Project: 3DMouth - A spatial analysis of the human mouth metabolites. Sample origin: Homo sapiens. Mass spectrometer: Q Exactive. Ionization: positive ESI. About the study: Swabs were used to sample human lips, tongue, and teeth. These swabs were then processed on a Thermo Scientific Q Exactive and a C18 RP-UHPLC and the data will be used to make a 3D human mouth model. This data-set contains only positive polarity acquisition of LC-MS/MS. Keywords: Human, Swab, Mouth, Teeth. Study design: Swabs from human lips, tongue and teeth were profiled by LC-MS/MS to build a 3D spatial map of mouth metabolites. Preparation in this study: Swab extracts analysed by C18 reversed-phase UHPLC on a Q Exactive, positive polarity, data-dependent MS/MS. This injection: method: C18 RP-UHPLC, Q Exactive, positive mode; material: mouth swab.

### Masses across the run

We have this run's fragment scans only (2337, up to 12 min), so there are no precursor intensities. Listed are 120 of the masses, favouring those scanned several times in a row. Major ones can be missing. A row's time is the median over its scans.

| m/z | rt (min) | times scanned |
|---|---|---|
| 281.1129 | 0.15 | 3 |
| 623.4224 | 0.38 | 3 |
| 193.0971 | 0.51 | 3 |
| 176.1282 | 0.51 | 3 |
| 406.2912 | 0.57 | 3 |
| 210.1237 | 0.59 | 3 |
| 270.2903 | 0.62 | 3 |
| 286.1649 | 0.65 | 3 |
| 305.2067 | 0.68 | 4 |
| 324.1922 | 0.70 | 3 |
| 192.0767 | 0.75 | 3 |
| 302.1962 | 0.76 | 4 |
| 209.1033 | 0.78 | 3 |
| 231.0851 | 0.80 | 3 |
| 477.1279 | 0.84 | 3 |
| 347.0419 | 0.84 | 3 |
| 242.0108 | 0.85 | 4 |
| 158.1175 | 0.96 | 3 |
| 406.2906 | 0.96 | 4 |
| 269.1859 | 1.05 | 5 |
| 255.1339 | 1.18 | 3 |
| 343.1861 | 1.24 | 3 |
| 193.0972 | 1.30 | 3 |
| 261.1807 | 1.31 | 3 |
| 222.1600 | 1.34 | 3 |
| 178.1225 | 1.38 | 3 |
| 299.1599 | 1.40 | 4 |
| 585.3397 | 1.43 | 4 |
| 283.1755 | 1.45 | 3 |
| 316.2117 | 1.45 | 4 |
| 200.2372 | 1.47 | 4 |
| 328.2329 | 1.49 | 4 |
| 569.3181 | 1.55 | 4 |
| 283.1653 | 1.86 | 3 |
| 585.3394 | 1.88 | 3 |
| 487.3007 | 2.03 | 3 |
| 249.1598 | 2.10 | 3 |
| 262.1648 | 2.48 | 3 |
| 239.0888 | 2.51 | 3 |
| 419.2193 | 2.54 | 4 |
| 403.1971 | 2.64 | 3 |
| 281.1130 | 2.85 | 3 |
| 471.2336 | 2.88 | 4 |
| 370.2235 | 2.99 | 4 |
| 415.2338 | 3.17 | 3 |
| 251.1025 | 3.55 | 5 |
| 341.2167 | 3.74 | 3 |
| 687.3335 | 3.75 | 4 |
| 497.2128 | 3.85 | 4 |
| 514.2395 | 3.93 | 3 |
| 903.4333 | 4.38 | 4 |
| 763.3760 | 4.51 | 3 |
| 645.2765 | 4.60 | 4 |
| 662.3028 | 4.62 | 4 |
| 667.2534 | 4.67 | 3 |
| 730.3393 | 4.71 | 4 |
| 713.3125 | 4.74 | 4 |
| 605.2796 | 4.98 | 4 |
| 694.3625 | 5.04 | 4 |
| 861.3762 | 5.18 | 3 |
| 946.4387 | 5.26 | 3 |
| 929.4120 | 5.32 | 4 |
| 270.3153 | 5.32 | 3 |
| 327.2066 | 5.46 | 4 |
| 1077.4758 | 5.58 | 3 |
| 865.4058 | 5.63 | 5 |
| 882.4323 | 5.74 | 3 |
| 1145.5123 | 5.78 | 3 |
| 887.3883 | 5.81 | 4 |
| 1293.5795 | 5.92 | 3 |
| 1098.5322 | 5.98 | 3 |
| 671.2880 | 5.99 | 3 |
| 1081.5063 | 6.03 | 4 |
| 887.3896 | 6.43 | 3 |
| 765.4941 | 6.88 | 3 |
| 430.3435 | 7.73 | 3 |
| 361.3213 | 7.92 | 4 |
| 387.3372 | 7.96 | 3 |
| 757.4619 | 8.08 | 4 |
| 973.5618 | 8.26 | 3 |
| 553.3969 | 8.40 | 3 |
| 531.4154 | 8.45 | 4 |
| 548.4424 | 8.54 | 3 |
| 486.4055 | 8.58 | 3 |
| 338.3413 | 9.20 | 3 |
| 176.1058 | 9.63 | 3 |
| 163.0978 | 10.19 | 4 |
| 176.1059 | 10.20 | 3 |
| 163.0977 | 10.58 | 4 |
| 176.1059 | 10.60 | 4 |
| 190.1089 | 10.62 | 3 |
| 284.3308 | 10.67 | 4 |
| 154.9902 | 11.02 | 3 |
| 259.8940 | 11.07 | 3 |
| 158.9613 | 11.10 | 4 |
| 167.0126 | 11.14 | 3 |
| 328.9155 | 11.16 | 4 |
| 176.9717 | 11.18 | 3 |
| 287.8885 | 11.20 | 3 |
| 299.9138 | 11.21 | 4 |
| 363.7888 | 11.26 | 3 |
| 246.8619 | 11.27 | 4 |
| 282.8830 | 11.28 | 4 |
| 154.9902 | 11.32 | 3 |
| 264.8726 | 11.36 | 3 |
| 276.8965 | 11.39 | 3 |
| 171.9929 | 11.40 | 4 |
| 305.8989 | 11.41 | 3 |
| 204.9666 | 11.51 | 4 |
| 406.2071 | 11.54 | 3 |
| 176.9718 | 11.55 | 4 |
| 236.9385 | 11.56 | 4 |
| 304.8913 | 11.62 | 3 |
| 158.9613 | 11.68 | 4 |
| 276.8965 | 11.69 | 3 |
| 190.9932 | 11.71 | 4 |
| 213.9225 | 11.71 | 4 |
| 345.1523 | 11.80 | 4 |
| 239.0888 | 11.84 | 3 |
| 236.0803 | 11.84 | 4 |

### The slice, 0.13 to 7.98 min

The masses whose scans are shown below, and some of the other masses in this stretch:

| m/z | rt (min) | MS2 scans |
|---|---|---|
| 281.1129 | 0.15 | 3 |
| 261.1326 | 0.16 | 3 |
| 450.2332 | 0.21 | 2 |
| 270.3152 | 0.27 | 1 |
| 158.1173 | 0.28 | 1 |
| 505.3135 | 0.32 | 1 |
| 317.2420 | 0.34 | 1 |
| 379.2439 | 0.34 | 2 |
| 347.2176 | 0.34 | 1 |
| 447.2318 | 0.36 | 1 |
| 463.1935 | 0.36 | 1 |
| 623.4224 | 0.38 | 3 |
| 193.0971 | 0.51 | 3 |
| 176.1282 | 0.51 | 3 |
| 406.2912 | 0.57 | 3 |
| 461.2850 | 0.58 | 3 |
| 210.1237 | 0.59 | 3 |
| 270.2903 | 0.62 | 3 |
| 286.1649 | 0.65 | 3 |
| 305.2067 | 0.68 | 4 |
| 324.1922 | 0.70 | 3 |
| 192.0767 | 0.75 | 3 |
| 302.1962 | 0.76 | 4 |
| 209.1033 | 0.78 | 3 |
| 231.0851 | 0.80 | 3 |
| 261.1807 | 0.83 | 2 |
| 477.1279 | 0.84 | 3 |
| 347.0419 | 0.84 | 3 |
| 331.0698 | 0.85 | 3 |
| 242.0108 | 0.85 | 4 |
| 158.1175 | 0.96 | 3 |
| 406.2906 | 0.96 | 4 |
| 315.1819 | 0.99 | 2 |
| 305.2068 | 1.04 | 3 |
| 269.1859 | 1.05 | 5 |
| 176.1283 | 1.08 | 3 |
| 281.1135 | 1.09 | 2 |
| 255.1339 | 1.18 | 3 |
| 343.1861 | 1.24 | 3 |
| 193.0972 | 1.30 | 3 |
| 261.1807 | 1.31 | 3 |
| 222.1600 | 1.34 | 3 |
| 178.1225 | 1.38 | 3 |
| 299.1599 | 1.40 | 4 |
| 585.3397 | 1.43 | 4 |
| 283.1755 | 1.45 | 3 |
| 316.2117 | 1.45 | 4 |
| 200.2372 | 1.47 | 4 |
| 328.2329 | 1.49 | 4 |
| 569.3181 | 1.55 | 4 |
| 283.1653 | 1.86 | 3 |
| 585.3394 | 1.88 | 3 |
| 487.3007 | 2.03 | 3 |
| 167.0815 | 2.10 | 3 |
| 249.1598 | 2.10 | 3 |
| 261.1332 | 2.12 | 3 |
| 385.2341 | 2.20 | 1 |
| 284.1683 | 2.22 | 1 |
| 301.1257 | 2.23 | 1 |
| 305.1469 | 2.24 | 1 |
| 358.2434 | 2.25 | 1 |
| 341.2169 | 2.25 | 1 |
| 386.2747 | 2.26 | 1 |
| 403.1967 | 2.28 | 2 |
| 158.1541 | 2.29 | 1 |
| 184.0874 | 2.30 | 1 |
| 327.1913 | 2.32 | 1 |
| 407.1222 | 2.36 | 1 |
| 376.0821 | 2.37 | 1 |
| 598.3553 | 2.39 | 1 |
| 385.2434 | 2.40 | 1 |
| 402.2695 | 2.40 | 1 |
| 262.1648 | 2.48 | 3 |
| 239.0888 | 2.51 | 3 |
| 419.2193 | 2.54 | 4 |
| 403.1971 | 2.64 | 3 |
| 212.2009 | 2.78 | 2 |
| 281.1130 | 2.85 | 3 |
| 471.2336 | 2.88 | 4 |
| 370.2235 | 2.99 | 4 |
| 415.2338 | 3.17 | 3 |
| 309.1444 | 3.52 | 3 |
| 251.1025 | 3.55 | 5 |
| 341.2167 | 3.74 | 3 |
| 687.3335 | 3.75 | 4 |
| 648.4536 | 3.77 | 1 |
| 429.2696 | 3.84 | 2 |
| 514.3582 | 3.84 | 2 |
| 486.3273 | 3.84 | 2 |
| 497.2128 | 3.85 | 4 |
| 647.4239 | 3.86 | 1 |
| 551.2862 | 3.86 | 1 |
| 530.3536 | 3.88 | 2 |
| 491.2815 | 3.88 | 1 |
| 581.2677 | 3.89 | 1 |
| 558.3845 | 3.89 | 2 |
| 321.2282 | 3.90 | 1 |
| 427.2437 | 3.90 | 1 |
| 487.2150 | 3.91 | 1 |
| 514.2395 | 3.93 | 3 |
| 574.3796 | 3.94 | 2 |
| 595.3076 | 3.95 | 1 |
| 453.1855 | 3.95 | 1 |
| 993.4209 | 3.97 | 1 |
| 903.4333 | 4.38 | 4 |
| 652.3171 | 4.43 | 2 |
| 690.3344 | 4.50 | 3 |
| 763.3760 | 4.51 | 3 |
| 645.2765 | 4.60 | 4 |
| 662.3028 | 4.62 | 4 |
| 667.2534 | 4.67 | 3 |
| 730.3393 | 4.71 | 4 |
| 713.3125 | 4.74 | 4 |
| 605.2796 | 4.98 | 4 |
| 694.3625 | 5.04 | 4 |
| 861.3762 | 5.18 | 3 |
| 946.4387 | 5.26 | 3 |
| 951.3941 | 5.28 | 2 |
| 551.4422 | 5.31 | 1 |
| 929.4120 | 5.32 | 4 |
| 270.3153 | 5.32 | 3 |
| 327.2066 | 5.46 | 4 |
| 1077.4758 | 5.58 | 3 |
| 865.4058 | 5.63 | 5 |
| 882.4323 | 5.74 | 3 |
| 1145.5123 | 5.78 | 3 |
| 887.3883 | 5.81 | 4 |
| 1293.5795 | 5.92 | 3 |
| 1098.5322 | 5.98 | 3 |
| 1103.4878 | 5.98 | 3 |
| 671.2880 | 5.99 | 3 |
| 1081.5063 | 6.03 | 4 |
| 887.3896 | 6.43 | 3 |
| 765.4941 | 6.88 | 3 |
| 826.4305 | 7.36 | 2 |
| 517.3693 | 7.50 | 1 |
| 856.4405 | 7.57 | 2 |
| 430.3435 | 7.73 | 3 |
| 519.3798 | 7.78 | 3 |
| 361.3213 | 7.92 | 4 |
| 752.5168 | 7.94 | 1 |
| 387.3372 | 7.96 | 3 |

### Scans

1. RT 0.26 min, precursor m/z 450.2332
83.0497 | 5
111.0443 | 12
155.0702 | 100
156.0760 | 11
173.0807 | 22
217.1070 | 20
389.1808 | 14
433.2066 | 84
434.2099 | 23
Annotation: Likely 1,4,7,14,17,20-hexaoxacyclohexacosane-8,13,21,26-tetrone, O=C1CCCCC(=O)OCCOCCOC(=O)CCCCC(=O)OCCOCCO1 (C20H32O10, [M+NH4]+). Confidence 0.74. Likely class: Carboxylic acids and derivatives.
Peak assignments:
- 433.2066 C20H33O10+
- 389.1808 C18H29O9+
- 217.1070 C10H17O5+
- 111.0443 C6H7O2+
- 83.0497 C5H7O+
Possible structures for C20H32O10 [M+NH4]+ (probability):
- 1,4,7,14,17,20-hexaoxacyclohexacosane-8,13,21,26-tetrone, O=C1CCCCC(=O)OCCOCCOC(=O)CCCCC(=O)OCCOCCO1: 0.74
- something else: 0.26

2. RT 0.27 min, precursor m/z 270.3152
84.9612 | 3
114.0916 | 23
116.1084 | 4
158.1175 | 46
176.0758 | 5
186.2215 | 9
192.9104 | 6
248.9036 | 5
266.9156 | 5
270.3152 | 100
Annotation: Ion formula probably C18H40N+. A better scan would help confirm this.

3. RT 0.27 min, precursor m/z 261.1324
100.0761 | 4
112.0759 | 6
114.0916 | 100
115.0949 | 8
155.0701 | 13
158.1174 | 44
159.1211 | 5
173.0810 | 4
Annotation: Ion formula probably C12H21O6+. A better scan would help confirm this. Much of the strong signal is not assigned to this ion.

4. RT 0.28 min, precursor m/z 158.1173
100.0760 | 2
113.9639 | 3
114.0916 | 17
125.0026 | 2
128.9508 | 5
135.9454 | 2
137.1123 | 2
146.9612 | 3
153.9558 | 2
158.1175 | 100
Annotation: C8H16NO2+; most likely C8H15NO2 as [M+H]+. No structure assigned. A better scan would help confirm this. Confidence 0.77.
Peak assignments:
- 158.1175 C8H16NO2+ (precursor)
- 114.0916 C6H12NO+
- 100.0760 C5H10NO+

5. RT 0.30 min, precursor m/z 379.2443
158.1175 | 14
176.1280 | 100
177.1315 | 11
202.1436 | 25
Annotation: Ranked ion formulas (unconfirmed): C17H35N2O7+ 0.28.

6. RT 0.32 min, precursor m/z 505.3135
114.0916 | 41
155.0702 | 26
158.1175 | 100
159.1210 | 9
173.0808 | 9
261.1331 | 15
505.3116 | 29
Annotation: Ion formula probably C24H45N2O9+. Confidence 0.50.
Peak assignments:
- 505.3116 C24H45N2O9+ (precursor)
- 261.1331 C12H21O6+
- 158.1175 C8H16NO2+
- 114.0916 C6H12NO+

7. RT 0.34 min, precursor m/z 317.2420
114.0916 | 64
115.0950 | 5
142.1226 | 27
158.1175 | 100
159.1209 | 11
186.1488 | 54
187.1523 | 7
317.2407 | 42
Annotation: Ranked ion formulas (unconfirmed): C16H33N2O4+ 0.42.

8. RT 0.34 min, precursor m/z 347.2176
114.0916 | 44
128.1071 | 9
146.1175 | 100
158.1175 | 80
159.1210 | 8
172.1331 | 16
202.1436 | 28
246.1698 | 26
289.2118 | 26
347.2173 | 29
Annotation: Ranked ion formulas (unconfirmed): C16H31N2O6+ 0.42.

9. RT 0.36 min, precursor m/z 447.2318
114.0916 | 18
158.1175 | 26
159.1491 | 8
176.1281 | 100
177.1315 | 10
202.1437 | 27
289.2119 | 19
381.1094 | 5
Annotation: Ranked ion formulas (unconfirmed): C24H35N2O4S+ 0.19.

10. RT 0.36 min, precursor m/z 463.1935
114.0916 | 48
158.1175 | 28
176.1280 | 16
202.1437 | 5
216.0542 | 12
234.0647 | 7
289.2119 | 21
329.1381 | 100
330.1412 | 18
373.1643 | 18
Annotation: Ranked ion formulas (unconfirmed): C19H31N2O11+ 0.28; C20H35N2O6S2+ 0.13.

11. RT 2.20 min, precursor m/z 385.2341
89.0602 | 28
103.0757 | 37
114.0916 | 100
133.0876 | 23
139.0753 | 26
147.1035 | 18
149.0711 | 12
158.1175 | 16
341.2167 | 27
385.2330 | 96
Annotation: C19H33N2O6+; most likely C19H32N2O6 as [M+H]+. No structure assigned. Confidence 0.80.
Peak assignments:
- 385.2330 C19H33N2O6+ (precursor)
- 158.1175 C8H16NO2+
- 149.0711 C8H9N2O+
- 147.1035 C7H15O3+
- 139.0753 C8H11O2+
- 133.0876 C6H13O3+
- 114.0916 C6H12NO+
- 103.0757 C5H11O2+
- 89.0602 C4H9O2+

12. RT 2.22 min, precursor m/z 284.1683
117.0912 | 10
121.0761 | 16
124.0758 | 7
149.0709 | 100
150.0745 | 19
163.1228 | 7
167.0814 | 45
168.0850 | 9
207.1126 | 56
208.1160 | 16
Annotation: Ion formula probably C14H23N2O4+. The selected precursor is its M+1 isotope peak. Confidence 0.65.

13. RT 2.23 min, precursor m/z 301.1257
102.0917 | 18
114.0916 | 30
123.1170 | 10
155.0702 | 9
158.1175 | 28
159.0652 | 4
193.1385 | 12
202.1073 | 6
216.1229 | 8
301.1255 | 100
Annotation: No annotation.

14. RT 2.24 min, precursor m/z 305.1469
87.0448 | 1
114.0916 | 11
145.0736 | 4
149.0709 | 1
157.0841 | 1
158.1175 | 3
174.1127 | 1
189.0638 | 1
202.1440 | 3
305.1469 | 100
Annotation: Ion formula probably C14H22N2NaO4+. Confidence 0.55.
Peak assignments:
- 305.1469 C14H22N2NaO4+ (precursor)
- 202.1440 C10H20NO3+
- 189.0638 C8H10N2NaO2+
- 174.1127 C8H16NO3+
- 158.1175 C8H16NO2+
- 157.0841 C6H14NaO3+
- 149.0709 C8H9N2O+
- 145.0736 C7H10N2Na+
- 114.0916 C6H12NO+
- 87.0448 C4H7O2+

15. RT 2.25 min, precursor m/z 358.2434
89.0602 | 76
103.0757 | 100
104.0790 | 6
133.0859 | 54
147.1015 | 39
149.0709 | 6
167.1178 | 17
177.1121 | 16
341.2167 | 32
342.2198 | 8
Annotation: Likely COCCOCCOCCOCCOCCOCCOCCO (C15H32O8, [M+NH4]+). Confidence 0.76. Likely class: Organooxygen compounds.
Peak assignments:
- 341.2167 C15H33O8+
- 177.1121 C8H17O4+
- 147.1015 C7H15O3+
- 133.0859 C6H13O3+
- 103.0757 C5H11O2+
- 89.0602 C4H9O2+
Possible structures for C15H32O8 [M+NH4]+ (probability):
- COCCOCCOCCOCCOCCOCCOCCO: 0.76
- something else: 0.24

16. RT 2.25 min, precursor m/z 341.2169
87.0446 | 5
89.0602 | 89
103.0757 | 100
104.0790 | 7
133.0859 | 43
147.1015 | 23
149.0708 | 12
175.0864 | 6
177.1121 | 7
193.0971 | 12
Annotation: Comes out with scan 15, and together they fit one molecule, C15H32O8, as [M+NH4]+ there and [M+H]+ here. Tentatively COCCOCCOCCOCCOCCOCCOCCO or a related isomer (C15H32O8, [M+H]+). Confidence 0.52.
Peak assignments:
- 177.1121 C8H17O4+
- 147.1015 C7H15O3+
- 133.0859 C6H13O3+
- 103.0757 C5H11O2+
- 89.0602 C4H9O2+
- 87.0446 C4H7O2+
Possible structures for C15H32O8 [M+H]+ (probability):
- COCCOCCOCCOCCOCCOCCOCCO: 0.40
- something else: 0.60

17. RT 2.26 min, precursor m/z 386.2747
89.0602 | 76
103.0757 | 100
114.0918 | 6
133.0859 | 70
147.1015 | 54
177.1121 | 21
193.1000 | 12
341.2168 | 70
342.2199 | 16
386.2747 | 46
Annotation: Ion formula probably C17H40NO8+. Confidence 0.59.
Peak assignments:
- 386.2747 C17H40NO8+ (precursor)
- 341.2168 C15H33O8+
- 177.1121 C8H17O4+
- 147.1015 C7H15O3+
- 133.0859 C6H13O3+
- 103.0757 C5H11O2+
- 89.0602 C4H9O2+

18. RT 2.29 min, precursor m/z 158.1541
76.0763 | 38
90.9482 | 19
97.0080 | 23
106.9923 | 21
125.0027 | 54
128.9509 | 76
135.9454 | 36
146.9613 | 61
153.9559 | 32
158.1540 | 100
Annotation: C9H20NO+; most likely C9H19NO as [M+H]+. No structure assigned. Much of the strong signal is not assigned to this ion.

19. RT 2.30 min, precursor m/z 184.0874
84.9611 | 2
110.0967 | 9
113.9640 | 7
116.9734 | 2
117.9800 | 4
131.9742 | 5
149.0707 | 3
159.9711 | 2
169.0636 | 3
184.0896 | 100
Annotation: Likely inorganic or metal-containing ion. Confidence 0.80.

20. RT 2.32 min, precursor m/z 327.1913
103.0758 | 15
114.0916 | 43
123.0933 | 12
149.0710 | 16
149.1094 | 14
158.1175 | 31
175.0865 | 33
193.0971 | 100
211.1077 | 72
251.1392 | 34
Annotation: Ranked ion formulas (unconfirmed): C16H27N2O5+ 0.47. Small ions: 123.0933 C7H11N2+.

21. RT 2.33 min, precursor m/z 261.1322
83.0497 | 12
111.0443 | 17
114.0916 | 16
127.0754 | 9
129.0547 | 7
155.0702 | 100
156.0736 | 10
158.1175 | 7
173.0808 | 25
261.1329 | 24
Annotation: Likely magnesium adduct ion: MgC12H19N3O2+. Confidence 0.65.

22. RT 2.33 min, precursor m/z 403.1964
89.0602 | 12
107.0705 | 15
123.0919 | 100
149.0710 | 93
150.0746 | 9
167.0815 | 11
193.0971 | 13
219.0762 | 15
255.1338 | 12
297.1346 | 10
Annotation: Ranked ion formulas (unconfirmed): C20H27N4O5+ 0.18. Small ions: 107.0705 C4H11O3+, 89.0602 C4H9O2+.

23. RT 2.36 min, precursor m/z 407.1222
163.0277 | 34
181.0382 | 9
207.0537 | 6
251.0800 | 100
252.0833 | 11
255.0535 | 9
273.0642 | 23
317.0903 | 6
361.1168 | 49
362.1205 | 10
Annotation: Likely metal adduct ion. Confidence 0.69.

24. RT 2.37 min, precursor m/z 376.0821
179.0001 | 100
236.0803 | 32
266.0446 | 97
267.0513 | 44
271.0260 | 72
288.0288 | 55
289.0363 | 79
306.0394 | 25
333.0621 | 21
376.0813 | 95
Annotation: Ranked ion formulas (unconfirmed): C13H18N3O8S+ 0.25.

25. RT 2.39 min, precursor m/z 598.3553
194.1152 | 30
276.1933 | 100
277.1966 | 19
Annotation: Ranked ion formulas (unconfirmed): C31H52NO10+ 0.09.

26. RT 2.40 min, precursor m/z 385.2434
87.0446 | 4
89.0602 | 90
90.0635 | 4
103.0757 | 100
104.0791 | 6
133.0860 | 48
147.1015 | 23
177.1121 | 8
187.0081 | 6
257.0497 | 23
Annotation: [M+H]+ of C17H36O9; best candidate, uncertain: COCCOCCOCCOCCOCCOCCOCCOCCO. Confidence 0.52.
Peak assignments:
- 177.1121 C8H17O4+
- 147.1015 C7H15O3+
- 133.0860 C6H13O3+
- 103.0757 C5H11O2+
- 89.0602 C4H9O2+
- 87.0446 C4H7O2+
Possible structures for C17H36O9 [M+H]+ (probability):
- COCCOCCOCCOCCOCCOCCOCCOCCO: 0.52
- something else: 0.48

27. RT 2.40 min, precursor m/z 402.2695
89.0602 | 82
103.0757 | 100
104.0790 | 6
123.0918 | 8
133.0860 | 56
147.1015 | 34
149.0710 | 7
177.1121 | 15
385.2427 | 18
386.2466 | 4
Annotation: Appears at about the same time as scan 26, and the two masses fit one molecule, C17H36O9, as [M+H]+ there and [M+NH4]+ here. Likely COCCOCCOCCOCCOCCOCCOCCOCCO (C17H36O9, [M+NH4]+). Confidence 0.77.
Peak assignments:
- 385.2427 C17H37O9+
- 177.1121 C8H17O4+
- 147.1015 C7H15O3+
- 133.0860 C6H13O3+
- 103.0757 C5H11O2+
- 89.0602 C4H9O2+
Possible structures for C17H36O9 [M+NH4]+ (probability):
- COCCOCCOCCOCCOCCOCCOCCOCCO: 0.77
- something else: 0.23

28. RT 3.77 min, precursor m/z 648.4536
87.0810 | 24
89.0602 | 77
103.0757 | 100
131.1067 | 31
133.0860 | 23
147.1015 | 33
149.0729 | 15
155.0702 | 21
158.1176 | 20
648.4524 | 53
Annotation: C30H66NO13+; most likely C30H62O13 as [M+NH4]+. No structure assigned. Confidence 0.72.
Peak assignments:
- 648.4524 C30H66NO13+ (precursor)
- 158.1176 C8H16NO2+
- 147.1015 C7H15O3+
- 133.0860 C6H13O3+
- 131.1067 C7H15O2+
- 103.0757 C5H11O2+
- 89.0602 C4H9O2+
- 87.0810 C5H11O+
Possible structures for C30H62O13 [M+NH4]+ (probability):
- CC(C)OCCOCCOCCOCCOCCOCCOCCOCCOCCOCCOCCOCCOC(C)C: 0.10
- something else: 0.90

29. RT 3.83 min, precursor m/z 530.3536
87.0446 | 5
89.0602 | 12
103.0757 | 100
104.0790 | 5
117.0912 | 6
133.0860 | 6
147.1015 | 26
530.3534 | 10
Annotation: [M+NH4]+ of C24H48O11; best candidate, uncertain: C=CCOCCOCCOCCOCCOCCOCCOCCOCCOCCOCCOC. Confidence 0.55.
Peak assignments:
- 530.3534 C24H52NO11+ (precursor)
- 147.1015 C7H15O3+
- 133.0860 C6H13O3+
- 117.0912 C6H13O2+
- 103.0757 C5H11O2+
- 89.0602 C4H9O2+
- 87.0446 C4H7O2+
Possible structures for C24H48O11 [M+NH4]+ (probability):
- C=CCOCCOCCOCCOCCOCCOCCOCCOCCOCCOCCOC: 0.55
- C=COCCCOCCOCCOCCOCCOCCOCCOCCOCCOCCOC: 0.03
- something else: 0.42

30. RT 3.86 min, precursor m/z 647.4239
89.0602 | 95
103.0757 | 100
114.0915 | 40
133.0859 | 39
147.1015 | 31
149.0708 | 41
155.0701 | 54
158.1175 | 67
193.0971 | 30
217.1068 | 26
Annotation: Ion formula probably C30H63O14+. Confidence 0.55.
Peak assignments:
- 217.1068 C10H17O5+
- 147.1015 C7H15O3+
- 133.0859 C6H13O3+
- 103.0757 C5H11O2+
- 89.0602 C4H9O2+
Possible structures for C30H62O14 [M+H]+ (probability):
- CCCOCCOCCOCCOCCOCCOCCOCCOCCOCCOCCOCCOCCOCCOC: 0.08
- COCCOCCOCCOCCOCCOCCOCCOCCOCCOCCOCCOCCOCCOC(C)C (in silico): 0.04
- something else: 0.88

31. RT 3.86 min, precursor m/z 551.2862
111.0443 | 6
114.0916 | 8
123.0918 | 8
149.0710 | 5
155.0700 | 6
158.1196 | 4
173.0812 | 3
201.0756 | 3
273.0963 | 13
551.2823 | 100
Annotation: Appears at about the same time as scan 29, and together they fit one molecule, C24H48O11, as [M+NH4]+ there and [M+K]+ here. The ion is then C24H48KO11+.
Peak assignments:
- 551.2823 C24H48KO11+ (precursor)
- 273.0963 C12H17O7+
- 201.0756 C9H13O5+
- 111.0443 C6H7O2+

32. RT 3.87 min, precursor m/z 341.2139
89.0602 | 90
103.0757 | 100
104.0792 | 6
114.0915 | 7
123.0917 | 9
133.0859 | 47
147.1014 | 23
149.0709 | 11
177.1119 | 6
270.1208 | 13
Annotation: Tentatively COCCOCCOCCOCCOCCOCCOCCO or a related isomer (C15H32O8, [M+H]+). Confidence 0.52.
Peak assignments:
- 177.1119 C8H17O4+
- 147.1014 C7H15O3+
- 133.0859 C6H13O3+
- 103.0757 C5H11O2+
- 89.0602 C4H9O2+
Possible structures for C15H32O8 [M+H]+ (probability):
- COCCOCCOCCOCCOCCOCCOCCO: 0.49
- something else: 0.51

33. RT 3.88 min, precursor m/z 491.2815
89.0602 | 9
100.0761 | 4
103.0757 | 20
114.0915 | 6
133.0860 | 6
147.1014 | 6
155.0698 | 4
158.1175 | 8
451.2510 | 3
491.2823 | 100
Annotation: C22H44NaO10+; most likely C22H44O10 as [M+Na]+. No structure assigned. A better scan would help confirm this. Confidence 0.83.
Peak assignments:
- 491.2823 C22H44NaO10+ (precursor)
- 451.2510 C19H40NaO10+
- 147.1014 C7H15O3+
- 133.0860 C6H13O3+
- 103.0757 C5H11O2+
- 89.0602 C4H9O2+
Possible structures for C22H44O10 [M+Na]+ (probability):
- C=CCOCCOCCOCCOCCOCCOCCOCCOCCOCCOC: 0.12
- something else: 0.88

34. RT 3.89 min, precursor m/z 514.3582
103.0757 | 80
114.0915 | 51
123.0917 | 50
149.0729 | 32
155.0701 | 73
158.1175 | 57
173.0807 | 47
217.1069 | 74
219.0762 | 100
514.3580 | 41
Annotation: Ion formula probably C24H52NO10+. This ion alone may not settle the call. Confidence 0.79.
Peak assignments:
- 514.3580 C24H52NO10+ (precursor)
- 217.1069 C10H17O5+
- 158.1175 C8H16NO2+
- 114.0915 C6H12NO+
- 103.0757 C5H11O2+

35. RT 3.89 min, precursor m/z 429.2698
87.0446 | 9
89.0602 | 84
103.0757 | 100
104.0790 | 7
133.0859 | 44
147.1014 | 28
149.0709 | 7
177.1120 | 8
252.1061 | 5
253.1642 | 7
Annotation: Likely nonaethylene glycol monomethyl ether, COCCOCCOCCOCCOCCOCCOCCOCCOCCO (C19H40O10, [M+H]+). Confidence 0.75. Likely class: Organooxygen compounds.
Peak assignments:
- 253.1642 C11H25O6+
- 177.1120 C8H17O4+
- 147.1014 C7H15O3+
- 133.0859 C6H13O3+
- 103.0757 C5H11O2+
- 89.0602 C4H9O2+
- 87.0446 C4H7O2+
Possible structures for C19H40O10 [M+H]+ (probability):
- nonaethylene glycol monomethyl ether, COCCOCCOCCOCCOCCOCCOCCOCCOCCO: 0.75
- something else: 0.25

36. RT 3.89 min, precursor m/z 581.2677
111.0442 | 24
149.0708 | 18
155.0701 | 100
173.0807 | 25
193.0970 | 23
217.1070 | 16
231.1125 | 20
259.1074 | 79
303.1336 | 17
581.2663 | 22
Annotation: Ranked ion formulas (unconfirmed): C28H41N2O11+ 0.10; C35H37N2O6+ 0.09.

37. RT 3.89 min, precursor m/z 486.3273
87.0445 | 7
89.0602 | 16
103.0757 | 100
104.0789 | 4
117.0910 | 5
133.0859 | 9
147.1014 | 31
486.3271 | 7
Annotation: Appears at about the same time as scan 33, and together they fit one molecule, C22H44O10, as [M+Na]+ there and [M+NH4]+ here. [M+NH4]+ of C22H44O10; best candidate, uncertain: C=CCOCCOCCOCCOCCOCCOCCOCCOCCOCCOC. Confidence 0.59. Likely class: Organooxygen compounds.
Peak assignments:
- 486.3271 C22H48NO10+ (precursor)
- 147.1014 C7H15O3+
- 133.0859 C6H13O3+
- 117.0910 C6H13O2+
- 103.0757 C5H11O2+
- 89.0602 C4H9O2+
- 87.0445 C4H7O2+
Possible structures for C22H44O10 [M+NH4]+ (probability):
- C=CCOCCOCCOCCOCCOCCOCCOCCOCCOCCOC: 0.59
- something else: 0.41

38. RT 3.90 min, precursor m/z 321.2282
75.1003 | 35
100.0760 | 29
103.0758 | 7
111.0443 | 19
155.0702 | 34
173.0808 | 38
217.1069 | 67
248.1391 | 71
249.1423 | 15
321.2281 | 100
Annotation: Tentatively CCN(CC)C(=O)Nc1ccc(C)c(NC(=O)N(CC)CC)c1 or a related isomer (C17H28N4O2, [M+H]+).

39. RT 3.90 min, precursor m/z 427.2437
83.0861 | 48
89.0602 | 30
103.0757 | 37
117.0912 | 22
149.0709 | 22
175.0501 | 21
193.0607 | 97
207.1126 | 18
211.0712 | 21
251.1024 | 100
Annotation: Ion formula probably C21H35N2O7+. Confidence 0.81.
Peak assignments:
- 251.1024 C12H15N2O4+
- 211.0712 C9H11N2O4+
- 207.1126 C11H15N2O2+
- 193.0607 C9H9N2O3+
- 175.0501 C9H7N2O2+
- 149.0709 C8H9N2O+
- 117.0912 C6H13O2+
- 103.0757 C5H11O2+
- 89.0602 C4H9O2+
- 83.0861 C6H11+

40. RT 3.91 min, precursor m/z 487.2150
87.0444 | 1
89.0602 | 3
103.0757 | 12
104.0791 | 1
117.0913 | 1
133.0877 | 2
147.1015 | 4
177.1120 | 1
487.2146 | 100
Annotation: C21H36NaO11+; most likely C21H36O11 as [M+Na]+. No structure assigned. This ion alone may not settle the call. Confidence 0.89.
Peak assignments:
- 487.2146 C21H36NaO11+ (precursor)
- 177.1120 C8H17O4+
- 147.1015 C7H15O3+
- 133.0877 C6H13O3+
- 117.0913 C6H13O2+
- 103.0757 C5H11O2+
- 89.0602 C4H9O2+
- 87.0444 C4H7O2+

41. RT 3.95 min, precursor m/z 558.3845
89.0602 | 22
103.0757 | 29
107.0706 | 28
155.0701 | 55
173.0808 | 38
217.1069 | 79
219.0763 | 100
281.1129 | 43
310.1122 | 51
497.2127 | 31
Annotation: Ion formula probably C26H56NO11+. Confidence 0.88.
Peak assignments:
- 217.1069 C10H17O5+
- 107.0706 C4H11O3+
- 103.0757 C5H11O2+
- 89.0602 C4H9O2+

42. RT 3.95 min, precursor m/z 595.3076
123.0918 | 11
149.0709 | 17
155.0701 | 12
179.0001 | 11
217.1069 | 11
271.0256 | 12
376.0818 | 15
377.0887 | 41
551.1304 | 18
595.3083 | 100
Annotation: Ion formula C26H52KO12+; adduct and structure open. This ion alone may not settle the call.

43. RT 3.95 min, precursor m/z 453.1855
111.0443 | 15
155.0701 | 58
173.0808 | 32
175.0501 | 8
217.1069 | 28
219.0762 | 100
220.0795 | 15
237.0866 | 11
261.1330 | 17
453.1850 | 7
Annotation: Ranked ion formulas (unconfirmed): C25H29N2O4S+ 0.27.

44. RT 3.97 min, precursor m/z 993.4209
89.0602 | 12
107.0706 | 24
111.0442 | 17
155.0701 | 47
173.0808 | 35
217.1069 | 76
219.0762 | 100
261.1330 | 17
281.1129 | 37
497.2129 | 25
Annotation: Small ions: 107.0706 C4H11O3+, 89.0602 C4H9O2+.

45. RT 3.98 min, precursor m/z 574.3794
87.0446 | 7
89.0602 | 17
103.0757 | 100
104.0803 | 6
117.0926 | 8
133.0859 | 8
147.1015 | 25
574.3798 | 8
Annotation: [M+NH4]+ of C26H52O12; best candidate, uncertain: C=CCOCCOCCOCCOCCOCCOCCOCCOCCOCCOCCOCCOC. Confidence 0.50. Likely class: Organooxygen compounds.
Peak assignments:
- 574.3798 C26H56NO12+ (precursor)
- 147.1015 C7H15O3+
- 133.0859 C6H13O3+
- 117.0926 C6H13O2+
- 103.0757 C5H11O2+
- 89.0602 C4H9O2+
- 87.0446 C4H7O2+
Possible structures for C26H52O12 [M+NH4]+ (probability):
- C=CCOCCOCCOCCOCCOCCOCCOCCOCCOCCOCCOCCOC: 0.50
- COCCOCCOCCOCCOCCOCCOCCOCCOCCOCCOC1CCCCO1: 0.06
- COCCOCCOCCOCCOCCOCCOCCOCCOCCOCCC(=O)OC(C)(C)C: 0.05
- something else: 0.39

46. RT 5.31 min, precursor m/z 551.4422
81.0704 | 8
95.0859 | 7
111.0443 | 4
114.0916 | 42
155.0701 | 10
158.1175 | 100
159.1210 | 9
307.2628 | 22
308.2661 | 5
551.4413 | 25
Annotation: Ranked ion formulas (unconfirmed): C32H59N2O5+ 0.27. Small ions: 81.0704 C6H9+.

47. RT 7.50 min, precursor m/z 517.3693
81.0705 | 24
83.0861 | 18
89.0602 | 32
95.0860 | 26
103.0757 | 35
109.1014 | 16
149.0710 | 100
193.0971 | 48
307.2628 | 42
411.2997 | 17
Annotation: Small ions: 95.0860 C7H11+, 89.0602 C4H9O2+, 83.0861 C6H11+, 81.0705 C6H9+. Commonly read as 89.0602 (polyethylene glycol unit), though other structures fit.

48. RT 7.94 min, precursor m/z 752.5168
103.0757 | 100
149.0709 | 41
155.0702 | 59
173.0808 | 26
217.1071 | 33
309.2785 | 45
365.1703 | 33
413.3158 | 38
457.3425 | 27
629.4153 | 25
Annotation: No confident match or formula.

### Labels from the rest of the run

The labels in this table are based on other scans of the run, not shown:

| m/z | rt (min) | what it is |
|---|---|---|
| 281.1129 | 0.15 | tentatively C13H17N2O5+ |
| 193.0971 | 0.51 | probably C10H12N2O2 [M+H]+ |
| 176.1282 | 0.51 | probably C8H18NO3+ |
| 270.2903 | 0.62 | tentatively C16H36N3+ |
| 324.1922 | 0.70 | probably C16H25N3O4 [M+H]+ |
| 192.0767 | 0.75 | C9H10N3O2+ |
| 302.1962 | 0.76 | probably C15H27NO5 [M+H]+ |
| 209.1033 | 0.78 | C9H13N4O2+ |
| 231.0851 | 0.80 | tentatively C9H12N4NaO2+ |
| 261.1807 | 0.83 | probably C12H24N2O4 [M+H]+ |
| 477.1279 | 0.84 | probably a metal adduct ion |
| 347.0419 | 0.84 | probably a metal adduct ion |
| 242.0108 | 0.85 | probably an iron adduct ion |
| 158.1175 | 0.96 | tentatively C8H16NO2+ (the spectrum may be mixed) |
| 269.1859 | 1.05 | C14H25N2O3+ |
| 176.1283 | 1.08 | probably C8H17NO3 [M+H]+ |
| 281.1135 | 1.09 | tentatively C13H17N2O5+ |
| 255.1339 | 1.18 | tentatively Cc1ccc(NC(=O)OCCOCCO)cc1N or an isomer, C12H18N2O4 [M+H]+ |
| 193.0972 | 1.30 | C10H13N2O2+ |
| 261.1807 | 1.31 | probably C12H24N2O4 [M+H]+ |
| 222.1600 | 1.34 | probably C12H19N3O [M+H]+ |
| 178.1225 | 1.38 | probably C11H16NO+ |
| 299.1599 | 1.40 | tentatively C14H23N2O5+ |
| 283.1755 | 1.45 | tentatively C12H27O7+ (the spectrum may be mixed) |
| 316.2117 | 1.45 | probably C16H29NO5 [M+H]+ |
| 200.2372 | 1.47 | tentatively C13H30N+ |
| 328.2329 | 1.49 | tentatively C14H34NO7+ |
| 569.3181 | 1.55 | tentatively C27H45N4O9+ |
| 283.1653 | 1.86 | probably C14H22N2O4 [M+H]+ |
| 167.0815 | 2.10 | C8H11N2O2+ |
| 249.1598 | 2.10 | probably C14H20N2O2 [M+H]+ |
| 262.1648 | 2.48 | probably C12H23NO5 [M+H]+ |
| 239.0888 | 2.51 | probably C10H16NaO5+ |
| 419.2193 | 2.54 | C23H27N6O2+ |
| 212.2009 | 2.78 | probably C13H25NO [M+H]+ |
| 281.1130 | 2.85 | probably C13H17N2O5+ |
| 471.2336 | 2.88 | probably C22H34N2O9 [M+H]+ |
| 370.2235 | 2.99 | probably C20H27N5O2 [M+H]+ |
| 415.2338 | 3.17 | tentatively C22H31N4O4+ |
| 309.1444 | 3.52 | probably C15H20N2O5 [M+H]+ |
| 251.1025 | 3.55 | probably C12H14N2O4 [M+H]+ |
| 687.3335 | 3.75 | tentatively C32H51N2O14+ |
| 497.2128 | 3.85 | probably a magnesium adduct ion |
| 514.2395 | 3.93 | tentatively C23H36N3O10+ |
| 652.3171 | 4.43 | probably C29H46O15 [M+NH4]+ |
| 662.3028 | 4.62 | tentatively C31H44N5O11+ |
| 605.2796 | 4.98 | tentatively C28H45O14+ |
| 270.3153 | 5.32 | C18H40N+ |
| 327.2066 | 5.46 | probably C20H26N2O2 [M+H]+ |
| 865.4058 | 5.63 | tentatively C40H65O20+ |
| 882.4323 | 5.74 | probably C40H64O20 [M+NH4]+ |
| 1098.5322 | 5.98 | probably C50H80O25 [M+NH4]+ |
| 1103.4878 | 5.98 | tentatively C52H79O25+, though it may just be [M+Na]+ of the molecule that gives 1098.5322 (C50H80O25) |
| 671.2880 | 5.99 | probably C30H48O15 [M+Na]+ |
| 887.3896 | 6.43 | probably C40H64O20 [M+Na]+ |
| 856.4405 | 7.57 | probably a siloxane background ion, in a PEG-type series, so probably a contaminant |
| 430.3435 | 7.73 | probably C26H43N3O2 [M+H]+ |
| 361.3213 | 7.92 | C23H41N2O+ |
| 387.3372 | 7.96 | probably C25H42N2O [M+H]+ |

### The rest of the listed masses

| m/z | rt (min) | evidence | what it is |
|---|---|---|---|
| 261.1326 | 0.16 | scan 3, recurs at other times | tentatively C12H21O6+ (the spectrum may be mixed) (perhaps background, or a peak's tail) |
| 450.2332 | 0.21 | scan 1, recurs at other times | likely 1,4,7,14,17,20-hexaoxacyclohexacosane-8,13,21,26-tetrone, C20H32O10 [M+NH4]+, usually a lab contaminant (perhaps background, or a peak's tail) |
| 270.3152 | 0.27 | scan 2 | tentatively C18H40N+ |
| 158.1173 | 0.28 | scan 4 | probably C8H15NO2 [M+H]+ |
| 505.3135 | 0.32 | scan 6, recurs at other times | tentatively C24H45N2O9+ (perhaps background, or a peak's tail) |
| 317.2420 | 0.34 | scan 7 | unlabelled |
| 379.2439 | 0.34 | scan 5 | unlabelled |
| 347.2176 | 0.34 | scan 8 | unlabelled |
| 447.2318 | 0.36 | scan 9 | unlabelled |
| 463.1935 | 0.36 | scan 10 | unlabelled |
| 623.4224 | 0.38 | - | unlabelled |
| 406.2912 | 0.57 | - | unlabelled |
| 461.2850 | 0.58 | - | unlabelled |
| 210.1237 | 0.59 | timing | probably [M+NH4]+ of the molecule that gives 193.0971 (C10H12N2O2) |
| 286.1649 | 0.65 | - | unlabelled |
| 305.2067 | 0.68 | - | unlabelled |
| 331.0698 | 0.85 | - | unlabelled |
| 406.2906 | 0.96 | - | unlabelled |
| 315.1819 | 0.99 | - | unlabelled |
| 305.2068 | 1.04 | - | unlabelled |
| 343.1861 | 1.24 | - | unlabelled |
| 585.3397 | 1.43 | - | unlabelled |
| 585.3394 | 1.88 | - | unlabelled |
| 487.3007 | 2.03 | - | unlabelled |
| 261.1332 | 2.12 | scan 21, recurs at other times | probably a magnesium adduct ion (perhaps background, or a peak's tail) |
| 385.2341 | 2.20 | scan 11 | probably C19H32N2O6 [M+H]+ |
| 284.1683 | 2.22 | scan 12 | perhaps an isotope peak of C14H23N2O4+ |
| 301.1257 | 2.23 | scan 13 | unlabelled |
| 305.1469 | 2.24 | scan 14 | tentatively C14H22N2NaO4+ |
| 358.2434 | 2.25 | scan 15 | likely COCCOCCOCCOCCOCCOCCOCCO, C15H32O8 [M+NH4]+, usually a lab contaminant |
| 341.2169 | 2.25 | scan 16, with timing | probably [M+H]+ of the molecule that gives 358.2434 (likely COCCOCCOCCOCCOCCOCCOCCO), usually a lab contaminant |
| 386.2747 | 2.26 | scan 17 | tentatively C17H40NO8+, in a PEG-type series, so probably a contaminant |
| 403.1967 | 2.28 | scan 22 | unlabelled |
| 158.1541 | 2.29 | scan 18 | probably C9H19NO [M+H]+ (the spectrum may be mixed) |
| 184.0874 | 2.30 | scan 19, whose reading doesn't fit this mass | unlabelled |
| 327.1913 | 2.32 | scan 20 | unlabelled |
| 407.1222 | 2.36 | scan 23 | probably a metal adduct ion |
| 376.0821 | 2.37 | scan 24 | unlabelled |
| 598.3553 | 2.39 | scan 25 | unlabelled |
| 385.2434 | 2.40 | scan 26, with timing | probably [M+H]+ of the molecule that gives 402.2695 (likely COCCOCCOCCOCCOCCOCCOCCOCCO), usually a lab contaminant |
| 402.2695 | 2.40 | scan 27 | likely COCCOCCOCCOCCOCCOCCOCCOCCO, C17H36O9 [M+NH4]+, usually a lab contaminant |
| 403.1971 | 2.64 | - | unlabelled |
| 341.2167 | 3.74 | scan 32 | tentatively COCCOCCOCCOCCOCCOCCOCCO or an isomer, C15H32O8 [M+H]+, usually a lab contaminant |
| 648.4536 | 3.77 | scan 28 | probably C30H62O13 [M+NH4]+ |
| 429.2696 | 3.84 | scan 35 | likely nonaethylene glycol monomethyl ether, C19H40O10 [M+H]+, usually a lab contaminant |
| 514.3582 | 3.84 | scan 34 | tentatively C24H52NO10+, in a PEG-type series, so probably a contaminant |
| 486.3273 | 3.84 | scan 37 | tentatively C=CCOCCOCCOCCOCCOCCOCCOCCOCCOCCOC, C22H44O10 [M+NH4]+, usually a lab contaminant |
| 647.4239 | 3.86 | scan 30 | tentatively C30H63O14+ |
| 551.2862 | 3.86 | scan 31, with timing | probably [M+K]+ of the molecule that gives 530.3536 (tentatively C=CCOCCOCCOCCOCCOCCOCCOCCOCCOCCOCCOC), usually a lab contaminant |
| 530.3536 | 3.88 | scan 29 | tentatively C=CCOCCOCCOCCOCCOCCOCCOCCOCCOCCOCCOC, C24H48O11 [M+NH4]+, usually a lab contaminant |
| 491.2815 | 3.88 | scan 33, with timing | probably [M+Na]+ of the molecule that gives 486.3273 (tentatively C=CCOCCOCCOCCOCCOCCOCCOCCOCCOCCOC), usually a lab contaminant |
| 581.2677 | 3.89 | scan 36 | unlabelled |
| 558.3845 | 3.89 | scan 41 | tentatively C26H56NO11+, in a PEG-type series, so probably a contaminant |
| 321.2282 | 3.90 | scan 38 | tentatively CCN(CC)C(=O)Nc1ccc(C)c(NC(=O)N(CC)CC)c1 or an isomer, C17H28N4O2 [M+H]+ |
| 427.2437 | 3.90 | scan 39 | tentatively C21H35N2O7+ |
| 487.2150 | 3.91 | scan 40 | probably C21H36O11 [M+Na]+ |
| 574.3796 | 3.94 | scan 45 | tentatively C=CCOCCOCCOCCOCCOCCOCCOCCOCCOCCOCCOCCOC, C26H52O12 [M+NH4]+, usually a lab contaminant |
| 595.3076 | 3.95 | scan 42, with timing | probably [M+K]+ of the molecule that gives 574.3796 (tentatively C=CCOCCOCCOCCOCCOCCOCCOCCOCCOCCOCCOCCOC), usually a lab contaminant |
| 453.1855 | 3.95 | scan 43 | unlabelled |
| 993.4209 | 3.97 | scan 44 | unlabelled |
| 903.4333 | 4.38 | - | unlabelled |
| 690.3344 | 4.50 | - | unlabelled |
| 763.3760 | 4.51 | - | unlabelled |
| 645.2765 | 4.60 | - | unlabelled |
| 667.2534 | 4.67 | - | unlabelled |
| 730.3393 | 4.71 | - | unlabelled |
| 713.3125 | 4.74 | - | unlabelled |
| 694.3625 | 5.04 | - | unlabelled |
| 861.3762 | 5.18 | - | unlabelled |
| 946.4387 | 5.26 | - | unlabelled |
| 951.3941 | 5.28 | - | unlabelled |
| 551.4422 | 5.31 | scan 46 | unlabelled |
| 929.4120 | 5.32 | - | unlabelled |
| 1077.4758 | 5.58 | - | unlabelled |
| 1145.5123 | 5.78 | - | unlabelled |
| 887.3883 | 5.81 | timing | probably [M+Na]+ of the molecule that gives 882.4323 (C40H64O20) |
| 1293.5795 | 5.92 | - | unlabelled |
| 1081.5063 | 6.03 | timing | probably [M+H]+ of the molecule that gives 1098.5322 (C50H80O25) |
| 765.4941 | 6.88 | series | likely a PEG-type polymer or detergent, in a series 44.026 Da apart in neutral mass |
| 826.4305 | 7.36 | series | likely a PEG-type polymer or detergent, in a series 44.026 Da apart in neutral mass |
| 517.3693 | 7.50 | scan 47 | unlabelled |
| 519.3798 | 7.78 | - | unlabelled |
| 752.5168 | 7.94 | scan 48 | unlabelled |

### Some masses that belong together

- At 0.51 min, 2 masses probably come from one molecule, C10H12N2O2: 193.0971 [M+H]+ and 210.1237 [M+NH4]+.
- At 2.25 min, 2 masses probably come from one molecule, likely COCCOCCOCCOCCOCCOCCOCCO (C15H32O8), usually a lab contaminant: 358.2434 [M+NH4]+ and 341.2169 [M+H]+.
- At 2.40 min, 2 masses probably come from one molecule, likely COCCOCCOCCOCCOCCOCCOCCOCCO (C17H36O9), usually a lab contaminant: 402.2695 [M+NH4]+ and 385.2434 [M+H]+.
- At 3.84 min, 2 masses probably come from one molecule, tentatively C=CCOCCOCCOCCOCCOCCOCCOCCOCCOCCOC (C22H44O10), usually a lab contaminant: 486.3273 [M+NH4]+ and 491.2815 [M+Na]+.
- At 3.88 min, 2 masses probably come from one molecule, tentatively C=CCOCCOCCOCCOCCOCCOCCOCCOCCOCCOCCOC (C24H48O11), usually a lab contaminant: 530.3536 [M+NH4]+ and 551.2862 [M+K]+.
- At 3.94 min, 2 masses probably come from one molecule, tentatively C=CCOCCOCCOCCOCCOCCOCCOCCOCCOCCOCCOCCOC (C26H52O12), usually a lab contaminant: 574.3796 [M+NH4]+ and 595.3076 [M+K]+.
- At 5.74 min, 2 masses probably come from one molecule, C40H64O20: 882.4323 [M+NH4]+ and 887.3883 [M+Na]+.
- At 5.98 min, 2 masses probably come from one molecule, C50H80O25: 1098.5322 [M+NH4]+ and 1081.5063 [M+H]+.